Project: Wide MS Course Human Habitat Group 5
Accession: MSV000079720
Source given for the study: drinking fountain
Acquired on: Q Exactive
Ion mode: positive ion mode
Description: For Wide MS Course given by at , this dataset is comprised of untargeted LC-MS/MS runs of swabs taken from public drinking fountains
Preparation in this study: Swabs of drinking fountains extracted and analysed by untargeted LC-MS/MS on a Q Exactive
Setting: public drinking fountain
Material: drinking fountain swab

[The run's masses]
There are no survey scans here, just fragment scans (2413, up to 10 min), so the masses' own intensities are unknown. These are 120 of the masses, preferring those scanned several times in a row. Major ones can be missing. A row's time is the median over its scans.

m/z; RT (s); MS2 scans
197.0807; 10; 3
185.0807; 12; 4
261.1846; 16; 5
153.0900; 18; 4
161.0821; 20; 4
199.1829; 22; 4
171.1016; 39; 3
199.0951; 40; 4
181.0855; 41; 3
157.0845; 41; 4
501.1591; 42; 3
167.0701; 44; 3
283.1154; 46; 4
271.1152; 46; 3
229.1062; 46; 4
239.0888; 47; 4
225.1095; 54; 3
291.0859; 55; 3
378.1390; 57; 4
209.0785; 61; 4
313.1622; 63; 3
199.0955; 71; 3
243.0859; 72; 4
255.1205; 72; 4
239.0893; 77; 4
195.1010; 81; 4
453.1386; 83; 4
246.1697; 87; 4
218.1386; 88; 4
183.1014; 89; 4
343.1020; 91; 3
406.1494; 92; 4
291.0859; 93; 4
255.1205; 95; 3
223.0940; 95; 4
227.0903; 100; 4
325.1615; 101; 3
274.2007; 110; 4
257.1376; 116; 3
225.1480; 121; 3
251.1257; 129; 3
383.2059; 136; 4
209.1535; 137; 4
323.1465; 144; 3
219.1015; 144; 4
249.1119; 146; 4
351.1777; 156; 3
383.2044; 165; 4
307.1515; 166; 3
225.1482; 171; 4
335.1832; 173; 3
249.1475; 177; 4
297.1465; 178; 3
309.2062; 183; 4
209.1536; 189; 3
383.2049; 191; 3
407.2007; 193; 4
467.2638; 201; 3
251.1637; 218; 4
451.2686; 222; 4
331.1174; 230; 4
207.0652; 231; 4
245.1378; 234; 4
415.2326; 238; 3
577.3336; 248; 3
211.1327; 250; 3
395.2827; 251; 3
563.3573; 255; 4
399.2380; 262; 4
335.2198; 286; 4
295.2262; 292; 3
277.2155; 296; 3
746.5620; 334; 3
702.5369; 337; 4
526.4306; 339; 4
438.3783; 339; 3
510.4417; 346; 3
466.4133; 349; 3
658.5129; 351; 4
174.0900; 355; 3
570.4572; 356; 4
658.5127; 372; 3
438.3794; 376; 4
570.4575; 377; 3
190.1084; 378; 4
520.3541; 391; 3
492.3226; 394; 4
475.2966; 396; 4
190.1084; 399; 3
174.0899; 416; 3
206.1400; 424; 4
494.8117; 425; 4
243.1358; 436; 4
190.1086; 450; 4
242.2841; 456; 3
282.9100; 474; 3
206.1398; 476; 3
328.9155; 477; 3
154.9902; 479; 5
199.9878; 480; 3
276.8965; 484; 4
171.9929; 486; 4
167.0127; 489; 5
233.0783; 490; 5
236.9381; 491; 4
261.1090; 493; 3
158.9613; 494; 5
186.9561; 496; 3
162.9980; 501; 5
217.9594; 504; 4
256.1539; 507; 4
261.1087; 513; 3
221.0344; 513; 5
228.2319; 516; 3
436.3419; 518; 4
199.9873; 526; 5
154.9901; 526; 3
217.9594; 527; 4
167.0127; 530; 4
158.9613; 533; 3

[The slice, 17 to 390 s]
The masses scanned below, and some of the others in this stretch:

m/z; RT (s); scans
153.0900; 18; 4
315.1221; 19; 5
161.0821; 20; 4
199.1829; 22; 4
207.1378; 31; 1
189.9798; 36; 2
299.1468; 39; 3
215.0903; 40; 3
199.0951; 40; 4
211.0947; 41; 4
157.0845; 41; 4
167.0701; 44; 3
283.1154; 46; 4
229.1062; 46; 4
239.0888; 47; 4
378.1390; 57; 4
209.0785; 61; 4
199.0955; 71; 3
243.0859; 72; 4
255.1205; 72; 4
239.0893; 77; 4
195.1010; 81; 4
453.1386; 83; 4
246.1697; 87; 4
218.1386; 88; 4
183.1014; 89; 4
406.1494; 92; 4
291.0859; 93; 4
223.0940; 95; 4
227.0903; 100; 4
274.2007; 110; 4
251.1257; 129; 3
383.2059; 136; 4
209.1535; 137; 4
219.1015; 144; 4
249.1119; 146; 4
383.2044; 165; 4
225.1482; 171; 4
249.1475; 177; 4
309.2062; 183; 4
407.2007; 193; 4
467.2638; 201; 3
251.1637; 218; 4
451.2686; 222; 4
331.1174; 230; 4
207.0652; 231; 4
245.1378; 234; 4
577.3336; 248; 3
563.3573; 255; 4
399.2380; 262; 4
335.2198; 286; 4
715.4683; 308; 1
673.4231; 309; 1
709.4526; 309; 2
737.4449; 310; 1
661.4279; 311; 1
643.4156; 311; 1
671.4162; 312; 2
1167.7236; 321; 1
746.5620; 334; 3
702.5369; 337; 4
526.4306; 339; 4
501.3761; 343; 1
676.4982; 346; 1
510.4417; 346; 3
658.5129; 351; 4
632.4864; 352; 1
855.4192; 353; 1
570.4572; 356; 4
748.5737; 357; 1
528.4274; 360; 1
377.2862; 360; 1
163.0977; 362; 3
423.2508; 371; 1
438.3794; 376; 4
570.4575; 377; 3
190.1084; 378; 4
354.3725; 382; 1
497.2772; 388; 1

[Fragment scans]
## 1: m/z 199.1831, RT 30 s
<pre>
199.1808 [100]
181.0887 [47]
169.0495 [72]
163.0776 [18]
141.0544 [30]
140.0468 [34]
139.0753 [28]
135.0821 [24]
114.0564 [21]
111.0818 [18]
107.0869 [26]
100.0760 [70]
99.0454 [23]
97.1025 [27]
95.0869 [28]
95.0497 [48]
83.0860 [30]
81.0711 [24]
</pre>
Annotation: Not annotated.

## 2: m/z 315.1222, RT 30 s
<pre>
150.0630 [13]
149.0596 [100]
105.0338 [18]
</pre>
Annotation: Likely Diethylene glycol dibenzoate, O=C(OCCOCCOC(=O)c1ccccc1)c1ccccc1 or a close isomer (C18H18O5, [M+H]+). Confidence 0.89.
Peak assignments:
105.0338: C7H5O+
149.0596: C9H9O2+
Chance of each structure for C18H18O5 [M+H]+:
Diethylene glycol dibenzoate, O=C(OCCOCCOC(=O)c1ccccc1)c1ccccc1: 42%
something else: 58%

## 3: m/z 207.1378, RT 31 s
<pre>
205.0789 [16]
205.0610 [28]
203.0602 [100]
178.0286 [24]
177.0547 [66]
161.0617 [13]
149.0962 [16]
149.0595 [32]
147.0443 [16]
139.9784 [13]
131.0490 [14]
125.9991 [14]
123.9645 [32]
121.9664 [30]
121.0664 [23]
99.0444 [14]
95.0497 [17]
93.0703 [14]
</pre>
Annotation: C13H19O2+; most likely C13H18O2 as [M+H]+. No structure assigned. Some main peaks are unassigned, so the spectrum may be mixed.

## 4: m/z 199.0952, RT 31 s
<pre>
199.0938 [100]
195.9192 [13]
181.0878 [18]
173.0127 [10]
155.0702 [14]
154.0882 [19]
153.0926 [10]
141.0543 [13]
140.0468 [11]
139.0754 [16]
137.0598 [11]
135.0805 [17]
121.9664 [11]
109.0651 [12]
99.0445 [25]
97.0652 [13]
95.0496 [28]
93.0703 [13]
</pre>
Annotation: Losses from the precursor: C2H4O2 to 139.0754. Fragments with one fitting formula: 155.0702 C8H11O3+, 109.0651 C7H9O+, 99.0445 C5H7O2+, 97.0652 C6H9O+, 95.0496 C6H7O+, 93.0703 C7H9+.

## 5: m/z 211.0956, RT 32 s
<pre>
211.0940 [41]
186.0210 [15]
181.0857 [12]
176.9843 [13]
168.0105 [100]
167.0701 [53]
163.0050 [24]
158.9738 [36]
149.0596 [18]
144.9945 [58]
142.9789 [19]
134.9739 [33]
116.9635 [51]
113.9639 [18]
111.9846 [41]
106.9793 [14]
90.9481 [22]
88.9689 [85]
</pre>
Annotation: Best ion formula, uncertain: C11H15O4+. A better scan would help confirm this. Some main peaks are unassigned, so the spectrum may be mixed.

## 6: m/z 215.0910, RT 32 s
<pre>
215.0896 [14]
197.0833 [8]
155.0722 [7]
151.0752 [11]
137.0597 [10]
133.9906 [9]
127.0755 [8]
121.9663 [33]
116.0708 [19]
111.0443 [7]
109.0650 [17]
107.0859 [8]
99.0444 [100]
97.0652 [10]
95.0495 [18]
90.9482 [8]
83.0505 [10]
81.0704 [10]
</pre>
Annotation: Best ion formula, uncertain: C10H15O5+. Another ion of the same compound would help confirm this. Confidence 0.87.
Peak assignments:
81.0704: C6H9+
95.0495: C6H7O+
97.0652: C6H9O+
99.0444: C5H7O2+
107.0859: C8H11+
109.0650: C7H9O+
111.0443: C6H7O2+
127.0755: C7H11O2+ (C3H4O3 lost)
137.0597: C8H9O2+ (C2H6O3 lost)
151.0752: C9H11O2+ (CH2O2 + H2O lost)
215.0896: C10H15O5+ (precursor)

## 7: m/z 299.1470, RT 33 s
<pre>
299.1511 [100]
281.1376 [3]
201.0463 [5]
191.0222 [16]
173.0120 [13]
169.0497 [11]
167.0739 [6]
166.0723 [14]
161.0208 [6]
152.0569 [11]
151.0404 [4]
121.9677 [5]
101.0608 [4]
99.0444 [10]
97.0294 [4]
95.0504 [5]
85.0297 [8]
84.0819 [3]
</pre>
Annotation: Losses from the precursor: H2O to 281.1376. Fragments with one fitting formula: 166.0723 C6H8N5O+, 99.0444 C5H7O2+.

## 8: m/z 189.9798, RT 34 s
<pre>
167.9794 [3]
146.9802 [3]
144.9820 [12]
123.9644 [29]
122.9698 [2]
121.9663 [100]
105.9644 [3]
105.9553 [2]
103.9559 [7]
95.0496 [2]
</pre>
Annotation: Likely inorganic or metal-containing ion. Confidence 0.80.

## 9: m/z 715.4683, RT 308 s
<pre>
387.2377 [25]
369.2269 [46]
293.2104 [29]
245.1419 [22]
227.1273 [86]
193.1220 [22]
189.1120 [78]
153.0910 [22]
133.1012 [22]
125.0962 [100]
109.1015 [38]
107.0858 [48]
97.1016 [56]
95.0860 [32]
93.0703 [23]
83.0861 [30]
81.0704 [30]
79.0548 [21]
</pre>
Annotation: Fragments with one fitting formula: 109.1015 C8H13+, 107.0858 C8H11+, 97.1016 C7H13+, 95.0860 C7H11+, 93.0703 C7H9+, 83.0861 C6H11+, 81.0704 C6H9+, 79.0548 C6H7+.

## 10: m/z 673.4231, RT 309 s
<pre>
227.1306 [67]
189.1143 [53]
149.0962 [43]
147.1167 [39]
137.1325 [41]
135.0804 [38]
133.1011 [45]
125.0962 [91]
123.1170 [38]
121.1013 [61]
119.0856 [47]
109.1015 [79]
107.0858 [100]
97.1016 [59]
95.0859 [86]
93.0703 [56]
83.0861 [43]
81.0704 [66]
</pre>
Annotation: Fragments with one fitting formula: 147.1167 C11H15+, 137.1325 C10H17+, 123.1170 C9H15+, 119.0856 C9H11+, 109.1015 C8H13+, 107.0858 C8H11+, 97.1016 C7H13+, 95.0859 C7H11+, 93.0703 C7H9+, 83.0861 C6H11+, 81.0704 C6H9+.

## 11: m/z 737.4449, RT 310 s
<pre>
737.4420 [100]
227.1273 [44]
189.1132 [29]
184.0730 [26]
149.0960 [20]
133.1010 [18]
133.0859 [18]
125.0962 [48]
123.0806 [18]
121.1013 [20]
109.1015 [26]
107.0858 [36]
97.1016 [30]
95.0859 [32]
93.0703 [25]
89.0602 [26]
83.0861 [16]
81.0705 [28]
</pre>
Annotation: Ranked ion formulas (unconfirmed): C40H65O12+ 0.59. The first would be C40H64O12 as [M+H]+. Assuming C40H65O12+: fragments: 227.1273 C12H19O4+, 109.1015 C8H13+, 107.0858 C8H11+, 97.1016 C7H13+, 95.0859 C7H11+, 93.0703 C7H9+, 89.0602 C4H9O2+, 83.0861 C6H11+, 81.0705 C6H9+.

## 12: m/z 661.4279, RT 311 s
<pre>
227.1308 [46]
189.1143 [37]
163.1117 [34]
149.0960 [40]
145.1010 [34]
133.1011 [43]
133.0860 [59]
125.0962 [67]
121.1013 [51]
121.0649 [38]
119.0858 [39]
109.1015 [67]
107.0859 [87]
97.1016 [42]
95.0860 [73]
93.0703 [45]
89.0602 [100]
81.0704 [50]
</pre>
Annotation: Fragments with one fitting formula: 163.1117 C11H15O+, 145.1010 C11H13+, 121.0649 C8H9O+, 119.0858 C9H11+, 109.1015 C8H13+, 107.0859 C8H11+, 97.1016 C7H13+, 95.0860 C7H11+, 93.0703 C7H9+, 89.0602 C4H9O2+, 81.0704 C6H9+. Possible markers: 89.0602 (polyethylene glycol unit).

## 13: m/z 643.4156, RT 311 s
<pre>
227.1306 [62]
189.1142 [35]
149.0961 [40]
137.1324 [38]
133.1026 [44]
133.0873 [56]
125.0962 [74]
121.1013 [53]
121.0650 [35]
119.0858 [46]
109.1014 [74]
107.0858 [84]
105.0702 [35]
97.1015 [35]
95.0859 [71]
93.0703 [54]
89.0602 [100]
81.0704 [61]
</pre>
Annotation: Ranked ion formulas (unconfirmed): C33H59N2O10+ 0.26. Fragments with one fitting formula: 137.1324 C10H17+, 121.0650 C8H9O+, 119.0858 C9H11+, 109.1014 C8H13+, 107.0858 C8H11+, 105.0702 C8H9+, 97.1015 C7H13+, 95.0859 C7H11+, 93.0703 C7H9+, 89.0602 C4H9O2+, 81.0704 C6H9+. Possible markers: 89.0602 (polyethylene glycol unit).

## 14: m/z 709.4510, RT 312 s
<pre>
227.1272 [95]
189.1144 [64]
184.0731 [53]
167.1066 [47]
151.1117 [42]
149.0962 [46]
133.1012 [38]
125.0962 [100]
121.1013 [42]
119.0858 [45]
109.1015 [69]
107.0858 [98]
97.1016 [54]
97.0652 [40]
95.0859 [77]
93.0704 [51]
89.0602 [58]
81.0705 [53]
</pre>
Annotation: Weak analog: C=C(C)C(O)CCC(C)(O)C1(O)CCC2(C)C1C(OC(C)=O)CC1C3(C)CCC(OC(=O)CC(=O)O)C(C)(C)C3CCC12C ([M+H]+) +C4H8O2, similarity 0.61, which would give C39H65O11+. Ranked ion formulas (unconfirmed): C39H65O11+ 0.72. The first would be C39H64O11 as [M+H]+. Assuming C39H65O11+: assigned product ions: 227.1272 C12H19O4+, 167.1066 C10H15O2+, 151.1117 C10H15O+, 119.0858 C9H11+, 109.1015 C8H13+, 107.0858 C8H11+, 97.1016 C7H13+, 97.0652 C6H9O+, 95.0859 C7H11+, 93.0704 C7H9+, 81.0705 C6H9+.

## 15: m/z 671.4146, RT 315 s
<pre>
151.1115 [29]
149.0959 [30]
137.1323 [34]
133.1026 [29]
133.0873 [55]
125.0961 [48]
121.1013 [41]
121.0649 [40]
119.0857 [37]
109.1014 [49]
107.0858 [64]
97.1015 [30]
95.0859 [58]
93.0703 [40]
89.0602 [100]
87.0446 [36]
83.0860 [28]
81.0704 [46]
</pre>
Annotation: Ranked ion formulas (unconfirmed): C39H59O9+ 0.60. The first would be C39H58O9 as [M+H]+. Assuming C39H59O9+: peaks explained: 151.1115 C10H15O+, 137.1323 C10H17+, 121.0649 C8H9O+, 119.0857 C9H11+, 109.1014 C8H13+, 107.0858 C8H11+, 97.1015 C7H13+, 95.0859 C7H11+, 93.0703 C7H9+, 87.0446 C4H7O2+, 83.0860 C6H11+, 81.0704 C6H9+.

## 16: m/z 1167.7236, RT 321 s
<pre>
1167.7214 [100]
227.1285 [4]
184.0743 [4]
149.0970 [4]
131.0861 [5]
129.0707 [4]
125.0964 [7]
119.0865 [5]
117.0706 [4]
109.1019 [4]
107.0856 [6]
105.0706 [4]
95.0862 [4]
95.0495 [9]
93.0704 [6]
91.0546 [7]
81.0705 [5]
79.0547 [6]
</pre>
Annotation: Fragments with one fitting formula: 131.0861 C10H11+, 117.0706 C9H9+, 109.1019 C8H13+, 107.0856 C8H11+, 105.0706 C8H9+, 95.0862 C7H11+, 95.0495 C6H7O+, 93.0704 C7H9+, 91.0546 C7H7+, 81.0705 C6H9+, 79.0547 C6H7+. Possible markers: 91.0546 (benzyl or tropylium).

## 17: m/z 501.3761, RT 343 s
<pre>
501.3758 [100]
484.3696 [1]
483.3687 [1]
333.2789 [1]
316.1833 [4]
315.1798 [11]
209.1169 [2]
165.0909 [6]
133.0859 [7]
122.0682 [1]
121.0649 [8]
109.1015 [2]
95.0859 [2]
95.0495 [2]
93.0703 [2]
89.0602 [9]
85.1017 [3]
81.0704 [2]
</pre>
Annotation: C26H54NaO7+; most likely C26H54O7 as [M+Na]+. No structure assigned. Another ion of the same compound would help confirm this. Confidence 0.78.
Peak assignments:
81.0704: C6H9+
85.1017: C6H13+
93.0703: C7H9+
95.0495: C6H7O+
95.0859: C7H11+
109.1015: C8H13+
121.0649: C8H9O+
165.0909: C10H13O2+
209.1169: C12H17O3+
501.3758: C26H54NaO7+ (precursor)

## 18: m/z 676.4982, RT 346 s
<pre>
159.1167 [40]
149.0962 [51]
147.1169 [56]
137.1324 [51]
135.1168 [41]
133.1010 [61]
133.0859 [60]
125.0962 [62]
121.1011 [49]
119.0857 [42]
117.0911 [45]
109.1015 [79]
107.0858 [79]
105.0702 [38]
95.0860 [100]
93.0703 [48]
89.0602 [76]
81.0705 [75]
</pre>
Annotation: [M+NH4]+ of C36H66O10; a weak lead is CCCCCCCCCCCCc1ccc(OCCOCCOCCOCCOCCOCCOCCOCCOCCO)cc1 or something close to it. A better scan would help confirm this. Confidence 0.52.
Peak assignments:
81.0705: C6H9+
93.0703: C7H9+
95.0860: C7H11+
105.0702: C8H9+
107.0858: C8H11+
109.1015: C8H13+
117.0911: C6H13O2+
119.0857: C9H11+
135.1168: C10H15+
137.1324: C10H17+
147.1169: C11H15+
159.1167: C12H15+
Chance of each structure for C36H66O10 [M+NH4]+:
CCCCCCCCCCCCc1ccc(OCCOCCOCCOCCOCCOCCOCCOCCOCCO)cc1: 25%
something else: 75%

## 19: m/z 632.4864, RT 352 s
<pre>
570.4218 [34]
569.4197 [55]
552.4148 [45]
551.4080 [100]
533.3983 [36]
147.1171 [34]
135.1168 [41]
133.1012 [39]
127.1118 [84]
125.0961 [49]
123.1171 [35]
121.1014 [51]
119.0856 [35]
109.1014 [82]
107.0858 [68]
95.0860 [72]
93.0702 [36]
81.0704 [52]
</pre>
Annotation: Ranked ion formulas (unconfirmed): C38H66NO6+ 0.40. Fragments with one fitting formula: 147.1171 C11H15+, 135.1168 C10H15+, 127.1118 C8H15O+, 123.1171 C9H15+, 119.0856 C9H11+, 109.1014 C8H13+, 107.0858 C8H11+, 95.0860 C7H11+, 93.0702 C7H9+, 81.0704 C6H9+.

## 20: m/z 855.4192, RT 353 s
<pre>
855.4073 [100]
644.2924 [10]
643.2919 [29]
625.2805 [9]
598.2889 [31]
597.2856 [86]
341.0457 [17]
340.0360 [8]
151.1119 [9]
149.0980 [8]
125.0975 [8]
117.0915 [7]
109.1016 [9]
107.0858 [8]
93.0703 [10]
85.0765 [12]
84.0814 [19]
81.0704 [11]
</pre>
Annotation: Fragments with one fitting formula: 151.1119 C10H15O+, 117.0915 C6H13O2+, 109.1016 C8H13+, 107.0858 C8H11+, 93.0703 C7H9+, 85.0765 C4H9N2+, 84.0814 C5H10N+, 81.0704 C6H9+. Possible markers: 84.0814 (lysine or pipecolate immonium).

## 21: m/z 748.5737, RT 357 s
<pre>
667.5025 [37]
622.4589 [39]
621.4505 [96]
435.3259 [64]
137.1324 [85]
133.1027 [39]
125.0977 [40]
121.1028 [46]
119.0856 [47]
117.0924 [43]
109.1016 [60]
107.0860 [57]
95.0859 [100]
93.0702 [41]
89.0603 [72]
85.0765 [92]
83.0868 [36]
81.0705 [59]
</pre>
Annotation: Fragments with one fitting formula: 137.1324 C10H17+, 119.0856 C9H11+, 109.1016 C8H13+, 107.0860 C8H11+, 95.0859 C7H11+, 93.0702 C7H9+, 89.0603 C4H9O2+, 85.0765 C4H9N2+, 81.0705 C6H9+. Possible markers: 89.0603 (polyethylene glycol unit).

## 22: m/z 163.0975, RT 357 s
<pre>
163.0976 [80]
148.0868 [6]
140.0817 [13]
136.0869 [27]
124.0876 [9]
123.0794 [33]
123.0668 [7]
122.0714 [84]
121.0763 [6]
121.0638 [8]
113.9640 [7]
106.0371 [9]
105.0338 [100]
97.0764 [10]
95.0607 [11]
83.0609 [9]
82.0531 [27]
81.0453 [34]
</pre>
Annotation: Composition C8H11N4+; not identified further. Confidence 1.00.
Peak assignments:
81.0453: C4H5N2+ (C4H6N2 lost)
83.0609: C4H7N2+ (C4H4N2 lost)
95.0607: C5H7N2+ (C3H4N2 lost)
97.0764: C5H9N2+ (C3H2N2 lost)
121.0763: C7H9N2+ (CH2N2 lost)
122.0714: C6H8N3+ (C2H3N lost)
124.0876: C6H10N3+ (C2HN lost)
136.0869: C7H10N3+ (HCN lost)
163.0976: C8H11N4+ (precursor)

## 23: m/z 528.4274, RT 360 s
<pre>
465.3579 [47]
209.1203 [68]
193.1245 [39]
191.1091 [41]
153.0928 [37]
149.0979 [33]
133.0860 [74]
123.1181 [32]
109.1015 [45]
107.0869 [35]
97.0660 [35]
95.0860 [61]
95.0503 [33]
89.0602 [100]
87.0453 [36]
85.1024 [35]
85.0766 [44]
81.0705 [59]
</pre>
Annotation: Ranked ion formulas (unconfirmed): C30H58NO6+ 0.12. Fragments with one fitting formula: 109.1015 C8H13+, 95.0860 C7H11+, 89.0602 C4H9O2+, 85.0766 C4H9N2+, 81.0705 C6H9+. Possible markers: 89.0602 (polyethylene glycol unit).

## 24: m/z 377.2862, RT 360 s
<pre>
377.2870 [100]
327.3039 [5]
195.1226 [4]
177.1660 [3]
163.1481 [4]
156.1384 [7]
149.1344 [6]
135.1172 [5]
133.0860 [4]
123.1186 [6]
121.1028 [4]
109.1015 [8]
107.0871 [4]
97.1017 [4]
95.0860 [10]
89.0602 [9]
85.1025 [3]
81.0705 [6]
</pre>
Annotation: Fragments with one fitting formula: 163.1481 C12H19+, 156.1384 C9H18NO+, 135.1172 C10H15+, 109.1015 C8H13+, 97.1017 C7H13+, 95.0860 C7H11+, 89.0602 C4H9O2+, 81.0705 C6H9+. Possible markers: 89.0602 (polyethylene glycol unit).

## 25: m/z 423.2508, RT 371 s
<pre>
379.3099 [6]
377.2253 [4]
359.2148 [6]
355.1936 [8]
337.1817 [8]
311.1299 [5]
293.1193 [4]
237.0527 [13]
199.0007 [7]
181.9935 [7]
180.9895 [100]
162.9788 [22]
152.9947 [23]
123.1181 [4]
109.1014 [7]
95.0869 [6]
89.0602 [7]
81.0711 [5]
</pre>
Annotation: Best ion formula, uncertain: C20H40O7P+. Confidence 0.62.
Peak assignments:
89.0602: C4H9O2+
109.1014: C8H13+
152.9947: C3H6O5P+
162.9788: C4H4O5P+
180.9895: C4H6O6P+
199.0007: C4H8O7P+
237.0527: C8H14O6P+
Chance of each structure for C20H39O7P [M+H]+:
dibutyl 2-dibutoxyphosphorylbutanedioate, CCCCOC(=O)CC(C(=O)OCCCC)P(=O)(OCCCC)OCCCC: 36%
something else: 64%

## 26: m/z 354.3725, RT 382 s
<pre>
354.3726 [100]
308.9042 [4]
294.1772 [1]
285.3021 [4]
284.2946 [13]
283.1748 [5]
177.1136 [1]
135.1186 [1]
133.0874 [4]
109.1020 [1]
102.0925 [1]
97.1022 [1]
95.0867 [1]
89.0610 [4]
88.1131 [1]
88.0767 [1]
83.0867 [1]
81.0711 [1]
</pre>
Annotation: Likely amylamine-C18:0, CCCCCCCCCCCCCCCCCC(=O)NCCCCC or a close isomer (C23H47NO, [M+H]+).

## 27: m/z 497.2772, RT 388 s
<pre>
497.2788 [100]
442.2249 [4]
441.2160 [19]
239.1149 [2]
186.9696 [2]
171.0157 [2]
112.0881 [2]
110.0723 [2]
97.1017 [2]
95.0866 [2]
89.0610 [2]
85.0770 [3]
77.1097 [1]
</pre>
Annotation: Best ion formula, uncertain: C24H41N4O5S+. A better scan would help confirm this. Confidence 0.61.
Peak assignments:
85.0770: C4H9N2+
97.1017: C7H13+
171.0157: C4H3N4O4+
441.2160: C20H33N4O5S+ (C4H8 lost)
442.2249: C20H34N4O5S+•
497.2788: C24H41N4O5S+ (precursor)
Chance of each structure for C24H40N4O5S [M+H]+:
Cc1c(C)c(S(=O)(=O)NC(N)=NCCCC(N)C(=O)OC(C)(C)C)c(C)c2c1OC(C)(C)CC2: 36%
something else: 64%

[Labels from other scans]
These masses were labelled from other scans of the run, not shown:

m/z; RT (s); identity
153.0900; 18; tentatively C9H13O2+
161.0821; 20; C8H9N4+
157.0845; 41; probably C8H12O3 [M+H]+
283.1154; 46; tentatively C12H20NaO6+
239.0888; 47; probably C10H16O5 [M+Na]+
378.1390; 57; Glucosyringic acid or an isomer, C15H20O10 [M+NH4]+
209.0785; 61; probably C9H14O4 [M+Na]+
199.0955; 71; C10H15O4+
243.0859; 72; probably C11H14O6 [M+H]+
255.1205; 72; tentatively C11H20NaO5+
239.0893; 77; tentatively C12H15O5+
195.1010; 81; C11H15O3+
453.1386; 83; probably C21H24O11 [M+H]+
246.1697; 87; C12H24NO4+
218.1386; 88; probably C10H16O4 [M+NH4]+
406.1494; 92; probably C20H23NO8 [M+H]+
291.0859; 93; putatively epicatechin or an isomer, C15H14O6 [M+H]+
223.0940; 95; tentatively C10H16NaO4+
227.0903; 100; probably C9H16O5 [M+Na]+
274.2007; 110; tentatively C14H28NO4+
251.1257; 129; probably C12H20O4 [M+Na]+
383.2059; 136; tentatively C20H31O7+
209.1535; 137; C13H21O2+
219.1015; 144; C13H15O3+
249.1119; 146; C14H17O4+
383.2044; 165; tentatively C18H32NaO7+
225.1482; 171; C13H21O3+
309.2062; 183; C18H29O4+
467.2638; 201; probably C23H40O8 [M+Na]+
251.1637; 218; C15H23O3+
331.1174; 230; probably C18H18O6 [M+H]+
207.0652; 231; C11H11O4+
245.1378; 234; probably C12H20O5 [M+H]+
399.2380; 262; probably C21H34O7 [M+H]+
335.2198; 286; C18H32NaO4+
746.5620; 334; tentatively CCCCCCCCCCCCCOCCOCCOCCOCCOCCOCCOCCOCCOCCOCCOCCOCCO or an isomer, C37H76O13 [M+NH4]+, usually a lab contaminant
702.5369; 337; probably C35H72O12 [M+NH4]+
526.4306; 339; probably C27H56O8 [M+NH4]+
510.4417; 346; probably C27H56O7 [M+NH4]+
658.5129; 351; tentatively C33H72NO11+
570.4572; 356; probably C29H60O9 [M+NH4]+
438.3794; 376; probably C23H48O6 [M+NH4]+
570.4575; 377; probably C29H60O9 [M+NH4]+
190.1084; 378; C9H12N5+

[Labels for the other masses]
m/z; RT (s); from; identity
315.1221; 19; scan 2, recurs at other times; likely Diethylene glycol dibenzoate or an isomer, C18H18O5 [M+H]+, usually a lab contaminant (perhaps background, or a peak's tail)
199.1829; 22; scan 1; unlabelled
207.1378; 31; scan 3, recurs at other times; probably C13H18O2 [M+H]+ (the spectrum may be mixed) (perhaps background, or a peak's tail)
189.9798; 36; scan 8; probably an inorganic or metal-containing ion
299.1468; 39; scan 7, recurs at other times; unlabelled (perhaps background, or a peak's tail)
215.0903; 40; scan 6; tentatively C10H15O5+
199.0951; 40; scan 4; unlabelled
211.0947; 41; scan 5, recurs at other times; tentatively C11H15O4+ (the spectrum may be mixed) (perhaps background, or a peak's tail)
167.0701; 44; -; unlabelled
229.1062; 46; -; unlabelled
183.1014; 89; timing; probably [M+H-H2O]+ of the molecule that gives 218.1386 (C10H16O4)
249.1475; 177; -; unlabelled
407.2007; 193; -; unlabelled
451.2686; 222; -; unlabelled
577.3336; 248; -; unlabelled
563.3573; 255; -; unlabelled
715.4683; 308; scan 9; unlabelled
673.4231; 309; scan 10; unlabelled
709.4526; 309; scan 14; unlabelled
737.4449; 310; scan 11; unlabelled
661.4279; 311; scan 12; unlabelled
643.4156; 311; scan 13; unlabelled
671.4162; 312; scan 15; unlabelled
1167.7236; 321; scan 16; unlabelled
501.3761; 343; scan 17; probably C26H54O7 [M+Na]+
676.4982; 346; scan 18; tentatively CCCCCCCCCCCCc1ccc(OCCOCCOCCOCCOCCOCCOCCOCCOCCO)cc1 or an isomer, C36H66O10 [M+NH4]+, usually a lab contaminant
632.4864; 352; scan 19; unlabelled
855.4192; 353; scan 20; unlabelled
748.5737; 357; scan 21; unlabelled
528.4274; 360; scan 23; unlabelled
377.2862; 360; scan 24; unlabelled
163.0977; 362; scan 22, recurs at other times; C8H11N4+ (perhaps background, or a peak's tail)
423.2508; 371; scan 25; tentatively C20H40O7P+
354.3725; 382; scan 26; likely amylamine-C18:0 or an isomer, C23H47NO [M+H]+
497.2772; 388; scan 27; tentatively C24H41N4O5S+

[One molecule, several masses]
- At 88 s, 2 masses probably come from one molecule, C10H16O4: 218.1386 [M+NH4]+ and 183.1014 [M+H-H2O]+.